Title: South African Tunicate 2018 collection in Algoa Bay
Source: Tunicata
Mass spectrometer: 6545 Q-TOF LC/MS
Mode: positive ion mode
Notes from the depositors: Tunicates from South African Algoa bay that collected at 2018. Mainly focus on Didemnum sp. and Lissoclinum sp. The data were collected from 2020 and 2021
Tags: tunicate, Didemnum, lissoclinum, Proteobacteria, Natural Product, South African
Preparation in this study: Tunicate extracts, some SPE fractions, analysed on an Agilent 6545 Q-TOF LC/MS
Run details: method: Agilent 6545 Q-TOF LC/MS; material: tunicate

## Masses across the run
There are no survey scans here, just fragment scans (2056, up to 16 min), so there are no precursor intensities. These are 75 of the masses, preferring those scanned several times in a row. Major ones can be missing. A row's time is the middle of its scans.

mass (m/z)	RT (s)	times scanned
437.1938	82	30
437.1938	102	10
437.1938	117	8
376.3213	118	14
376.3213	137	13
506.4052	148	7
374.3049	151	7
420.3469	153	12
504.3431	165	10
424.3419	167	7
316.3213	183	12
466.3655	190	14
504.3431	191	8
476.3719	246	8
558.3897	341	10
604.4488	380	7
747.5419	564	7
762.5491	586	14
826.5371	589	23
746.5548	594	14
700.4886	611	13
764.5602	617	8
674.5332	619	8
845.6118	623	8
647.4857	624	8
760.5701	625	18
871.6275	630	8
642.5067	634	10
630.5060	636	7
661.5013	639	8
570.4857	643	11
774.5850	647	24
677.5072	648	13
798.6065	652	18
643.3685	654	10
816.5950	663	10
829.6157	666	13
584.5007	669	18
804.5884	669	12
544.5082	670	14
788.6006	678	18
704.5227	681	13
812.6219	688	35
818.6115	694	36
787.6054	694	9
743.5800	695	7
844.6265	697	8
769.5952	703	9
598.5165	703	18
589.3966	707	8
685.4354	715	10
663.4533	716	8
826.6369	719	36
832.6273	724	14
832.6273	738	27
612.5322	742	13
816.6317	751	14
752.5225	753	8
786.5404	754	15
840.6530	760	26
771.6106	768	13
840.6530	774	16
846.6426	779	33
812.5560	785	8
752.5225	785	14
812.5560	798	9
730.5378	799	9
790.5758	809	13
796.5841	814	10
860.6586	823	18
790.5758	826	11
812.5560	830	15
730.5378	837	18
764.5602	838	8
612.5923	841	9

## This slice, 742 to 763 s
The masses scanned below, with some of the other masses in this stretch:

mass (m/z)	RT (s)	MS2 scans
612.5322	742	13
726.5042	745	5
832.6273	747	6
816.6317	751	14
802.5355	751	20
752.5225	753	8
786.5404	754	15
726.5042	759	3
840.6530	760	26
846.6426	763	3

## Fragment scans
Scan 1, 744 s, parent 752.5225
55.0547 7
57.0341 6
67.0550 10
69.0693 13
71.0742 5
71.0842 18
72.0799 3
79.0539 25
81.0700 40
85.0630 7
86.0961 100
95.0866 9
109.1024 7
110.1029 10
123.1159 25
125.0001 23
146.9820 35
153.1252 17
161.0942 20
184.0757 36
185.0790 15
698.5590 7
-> [M+H-H2O]+ of PC 34:4;O, C42H76NO9P. Confidence 0.98.
Assigned peaks:
125.0001 = C2H6O4P+
123.1159 = C9H15+
86.0961 = C5H12N+
81.0700 = C6H9+
79.0539 = C6H7+
69.0693 = C5H9+
57.0341 = C3H5O+
55.0547 = C4H7+

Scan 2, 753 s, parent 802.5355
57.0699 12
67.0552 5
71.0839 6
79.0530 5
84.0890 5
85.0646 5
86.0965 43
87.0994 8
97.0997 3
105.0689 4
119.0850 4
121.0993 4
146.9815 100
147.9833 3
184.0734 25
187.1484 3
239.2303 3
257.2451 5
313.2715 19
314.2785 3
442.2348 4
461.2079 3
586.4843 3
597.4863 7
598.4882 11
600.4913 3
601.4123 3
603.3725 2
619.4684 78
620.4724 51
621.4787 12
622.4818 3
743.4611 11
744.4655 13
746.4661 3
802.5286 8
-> Ion C44H78NNaO8P+, likely [M+Na]+ of C44H78NO8P; structure open. Confidence 0.95. Class: Glycerophospholipids.
Assigned peaks:
802.5286 = C44H78NNaO8P+ precursor
744.4655 = C41H70NaO8P+•
743.4611 = C41H69NaO8P+ (loss of C3H9N)
620.4724 = C35H68NNaO4P+
598.4882 = C33H70NNaO4P+
313.2715 = C19H37O3+
146.9815 = C2H5NaO4P+
119.0850 = C9H11+
86.0965 = C5H12N+
85.0646 = C5H9O+
79.0530 = C6H7+
57.0699 = C4H9+

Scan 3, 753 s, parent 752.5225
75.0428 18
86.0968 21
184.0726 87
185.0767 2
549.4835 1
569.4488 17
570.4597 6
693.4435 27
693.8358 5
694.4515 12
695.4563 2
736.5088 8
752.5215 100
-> The ion is C40H76NNaO8P+. Confidence 0.98. Class: Glycerophospholipids.
Assigned peaks:
752.5215 = C40H76NNaO8P+ precursor
694.4515 = C37H68NaO8P+•
693.4435 = C37H67NaO8P+ (loss of C3H9N)
86.0968 = C5H12N+

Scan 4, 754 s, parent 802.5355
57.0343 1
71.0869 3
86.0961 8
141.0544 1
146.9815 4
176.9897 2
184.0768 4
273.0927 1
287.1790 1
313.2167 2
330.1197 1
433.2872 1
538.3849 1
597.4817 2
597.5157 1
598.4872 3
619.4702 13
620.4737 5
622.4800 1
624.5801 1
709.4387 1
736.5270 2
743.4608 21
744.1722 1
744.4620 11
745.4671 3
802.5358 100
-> [M+Na]+ of PC 36:5, C44H78NO8P. Confidence 0.93.
Assigned peaks:
802.5358 = C44H78NNaO8P+ precursor
743.4608 = C41H69NaO8P+ (loss of C3H9N)
736.5270 = C42H75NO7P+ (loss of C2H3NaO)
313.2167 = C21H29O2+
287.1790 = C22H23+
146.9815 = C2H5NaO4P+
86.0961 = C5H12N+
57.0343 = C3H5O+

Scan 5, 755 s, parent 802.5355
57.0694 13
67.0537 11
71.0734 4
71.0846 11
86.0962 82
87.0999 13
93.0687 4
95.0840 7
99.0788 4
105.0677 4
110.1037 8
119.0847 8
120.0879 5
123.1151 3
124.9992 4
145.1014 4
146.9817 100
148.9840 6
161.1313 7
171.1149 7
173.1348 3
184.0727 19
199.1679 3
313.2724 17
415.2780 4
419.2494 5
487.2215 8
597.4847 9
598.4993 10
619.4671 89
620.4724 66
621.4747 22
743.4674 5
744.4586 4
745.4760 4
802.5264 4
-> Ion C44H78NNaO8P+, likely [M+Na]+ of C44H78NO8P; structure open. Confidence 0.94. Class: Glycerophospholipids.
Assigned peaks:
802.5264 = C44H78NNaO8P+ precursor
745.4760 = C41H71NaO8P+ (loss of C3H7N)
620.4724 = C35H68NNaO4P+
487.2215 = C25H37NaO6P+
313.2724 = C19H37O3+
161.1313 = C12H17+
146.9817 = C2H5NaO4P+
145.1014 = C11H13+
119.0847 = C9H11+
93.0687 = C7H9+
86.0962 = C5H12N+
71.0846 = C5H11+
67.0537 = C5H7+
57.0694 = C4H9+

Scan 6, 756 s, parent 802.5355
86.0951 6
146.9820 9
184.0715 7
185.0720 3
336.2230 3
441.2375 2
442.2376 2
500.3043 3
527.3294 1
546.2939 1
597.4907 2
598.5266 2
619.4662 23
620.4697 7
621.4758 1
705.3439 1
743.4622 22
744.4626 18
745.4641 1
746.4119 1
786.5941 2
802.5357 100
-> [M+Na]+ of PC 36:5, C44H78NO8P. Confidence 0.94.
Assigned peaks:
802.5357 = C44H78NNaO8P+ precursor
743.4622 = C41H69NaO8P+ (loss of C3H9N)
546.2939 = C28H46NNaO6P+
146.9820 = C2H5NaO4P+
86.0951 = C5H12N+

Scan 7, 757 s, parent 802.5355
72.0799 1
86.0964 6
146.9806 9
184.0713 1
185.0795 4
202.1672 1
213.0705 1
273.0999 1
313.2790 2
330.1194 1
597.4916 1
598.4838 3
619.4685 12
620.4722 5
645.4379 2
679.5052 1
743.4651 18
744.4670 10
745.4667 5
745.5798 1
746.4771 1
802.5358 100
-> The ion is C44H78NNaO8P+. Confidence 0.98. Class: Glycerophospholipids.
Assigned peaks:
802.5358 = C44H78NNaO8P+ precursor
744.4670 = C41H70NaO8P+•
645.4379 = C42H62O3P+
185.0795 = C9H13O4+
146.9806 = C2H5NaO4P+
86.0964 = C5H12N+

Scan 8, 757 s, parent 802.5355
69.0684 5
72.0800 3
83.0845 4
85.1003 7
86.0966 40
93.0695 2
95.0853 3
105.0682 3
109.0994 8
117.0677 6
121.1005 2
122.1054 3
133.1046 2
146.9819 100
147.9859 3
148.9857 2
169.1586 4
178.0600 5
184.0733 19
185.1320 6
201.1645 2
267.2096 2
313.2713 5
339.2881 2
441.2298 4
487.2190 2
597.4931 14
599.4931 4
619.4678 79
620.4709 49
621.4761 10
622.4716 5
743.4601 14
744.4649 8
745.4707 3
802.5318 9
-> Tentatively the lipid PC 36:5 (C44H78NO8P, [M+Na]+). A better scan would help confirm this. Confidence 0.64.
Assigned peaks:
802.5318 = C44H78NNaO8P+ precursor
743.4601 = C41H69NaO8P+ (loss of C3H9N)
313.2713 = C19H37O3+
185.1320 = C14H17+
178.0600 = C4H14NNaO3P+
169.1586 = C11H21O+
146.9819 = C2H5NaO4P+
86.0966 = C5H12N+
85.1003 = C6H13+
83.0845 = C6H11+

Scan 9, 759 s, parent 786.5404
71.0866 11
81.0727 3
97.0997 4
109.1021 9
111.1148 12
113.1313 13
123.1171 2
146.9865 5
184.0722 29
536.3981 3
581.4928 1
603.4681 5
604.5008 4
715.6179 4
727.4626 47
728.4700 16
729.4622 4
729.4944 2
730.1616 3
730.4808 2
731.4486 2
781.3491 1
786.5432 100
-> Ion C44H78NNaO7P+, likely [M+Na]+ of C44H78NO7P; structure open. Confidence 0.83.
Assigned peaks:
786.5432 = C44H78NNaO7P+ precursor
728.4700 = C41H70NaO7P+•
727.4626 = C41H69NaO7P+ (loss of C3H9N)
123.1171 = C9H15+
113.1313 = C8H17+

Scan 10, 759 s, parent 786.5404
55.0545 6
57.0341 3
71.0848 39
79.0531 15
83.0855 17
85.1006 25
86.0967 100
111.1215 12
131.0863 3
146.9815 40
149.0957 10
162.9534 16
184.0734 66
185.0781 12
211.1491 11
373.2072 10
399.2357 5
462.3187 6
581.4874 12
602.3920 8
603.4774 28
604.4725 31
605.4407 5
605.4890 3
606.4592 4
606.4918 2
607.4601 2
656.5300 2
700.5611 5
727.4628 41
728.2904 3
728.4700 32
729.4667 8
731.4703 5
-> Likely the lipid PC O-36:6 (C44H78NO7P, [M+Na]+). Confidence 0.75.
Assigned peaks:
728.4700 = C41H70NaO7P+•
727.4628 = C41H69NaO7P+ (loss of C3H9N)
603.4774 = C41H63O3+
149.0957 = C10H13O+
146.9815 = C2H5NaO4P+
86.0967 = C5H12N+
85.1006 = C6H13+
83.0855 = C6H11+
79.0531 = C6H7+
71.0848 = C5H11+
55.0545 = C4H7+

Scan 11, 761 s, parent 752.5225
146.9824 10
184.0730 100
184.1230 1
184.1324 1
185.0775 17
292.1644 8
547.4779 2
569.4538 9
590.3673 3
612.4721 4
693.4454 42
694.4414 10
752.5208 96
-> The ion is C40H76NNaO8P+. Confidence 0.98.
Assigned peaks:
752.5208 = C40H76NNaO8P+ precursor
694.4414 = C36H66NNaO8P+ (loss of C4H10)
693.4454 = C37H67NaO8P+ (loss of C3H9N)
292.1644 = C11H28NNaO4P+

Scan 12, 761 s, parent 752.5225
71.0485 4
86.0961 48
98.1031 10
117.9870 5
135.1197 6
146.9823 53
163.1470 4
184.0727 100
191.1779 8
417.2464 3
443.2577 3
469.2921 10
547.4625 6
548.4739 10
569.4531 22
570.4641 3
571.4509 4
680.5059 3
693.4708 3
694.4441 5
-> Ion formula probably C40H76NNaO8P+. Confidence 0.89.
Assigned peaks:
469.2921 = C22H46O8P+
191.1779 = C14H23+
86.0961 = C5H12N+
71.0485 = C4H7O+

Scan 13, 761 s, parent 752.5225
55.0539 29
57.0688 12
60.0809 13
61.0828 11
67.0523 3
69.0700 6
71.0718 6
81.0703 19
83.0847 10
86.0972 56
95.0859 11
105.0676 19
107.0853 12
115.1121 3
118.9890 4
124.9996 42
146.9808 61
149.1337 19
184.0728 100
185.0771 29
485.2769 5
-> Ion formula probably C42H75NO8P+. Confidence 0.70.
Assigned peaks:
124.9996 = C2H6O4P+
118.9890 = C3H4O3P+
107.0853 = C8H11+
95.0859 = C7H11+
83.0847 = C6H11+
81.0703 = C6H9+
69.0700 = C5H9+
60.0809 = C3H10N+
57.0688 = C4H9+
55.0539 = C4H7+

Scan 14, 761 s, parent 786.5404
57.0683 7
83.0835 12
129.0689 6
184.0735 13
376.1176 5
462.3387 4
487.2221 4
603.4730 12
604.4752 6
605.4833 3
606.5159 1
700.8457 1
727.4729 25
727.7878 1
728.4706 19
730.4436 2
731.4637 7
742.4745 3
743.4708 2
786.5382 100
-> Ion formula probably C44H78NNaO7P+. Confidence 0.79. Class: Glycerophospholipids.
Assigned peaks:
786.5382 = C44H78NNaO7P+ precursor
742.4745 = C41H70NNaO7P+ (loss of C3H8)
728.4706 = C41H70NaO7P+•
487.2221 = C25H37NaO6P+
129.0689 = C10H9+

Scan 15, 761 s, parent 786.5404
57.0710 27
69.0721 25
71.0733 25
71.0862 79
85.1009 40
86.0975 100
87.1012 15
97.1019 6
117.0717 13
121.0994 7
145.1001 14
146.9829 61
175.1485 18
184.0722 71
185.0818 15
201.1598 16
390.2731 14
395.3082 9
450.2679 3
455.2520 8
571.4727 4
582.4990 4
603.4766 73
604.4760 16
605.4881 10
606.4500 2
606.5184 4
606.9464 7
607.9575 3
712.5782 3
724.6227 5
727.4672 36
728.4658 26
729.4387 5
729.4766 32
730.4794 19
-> Ion formula probably C44H78NNaO7P+. Confidence 0.75. Class: Glycerophospholipids.
Assigned peaks:
730.4794 = C40H70NNaO7P+ (loss of C4H8)
729.4766 = C41H71NaO7P+ (loss of C3H7N)
727.4672 = C41H69NaO7P+ (loss of C3H9N)
603.4766 = C41H63O3+
390.2731 = C18H42NNaO4P+
185.0818 = C12H11NO+•
175.1485 = C13H19+
146.9829 = C4H4O4P+
145.1001 = C11H13+
85.1009 = C6H13+
71.0862 = C5H11+

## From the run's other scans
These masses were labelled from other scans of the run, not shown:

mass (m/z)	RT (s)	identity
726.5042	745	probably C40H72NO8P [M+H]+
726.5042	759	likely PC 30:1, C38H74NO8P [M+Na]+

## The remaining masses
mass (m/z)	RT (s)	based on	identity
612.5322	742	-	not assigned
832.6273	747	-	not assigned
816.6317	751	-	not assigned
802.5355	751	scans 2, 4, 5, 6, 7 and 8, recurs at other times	PC 36:5, C44H78NO8P [M+Na]+ (perhaps background, or a peak's tail)
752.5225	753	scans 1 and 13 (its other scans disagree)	PC 34:4;O, C42H76NO9P [M+H-H2O]+
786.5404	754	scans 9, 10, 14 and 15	likely PC O-36:6, C44H78NO7P [M+Na]+
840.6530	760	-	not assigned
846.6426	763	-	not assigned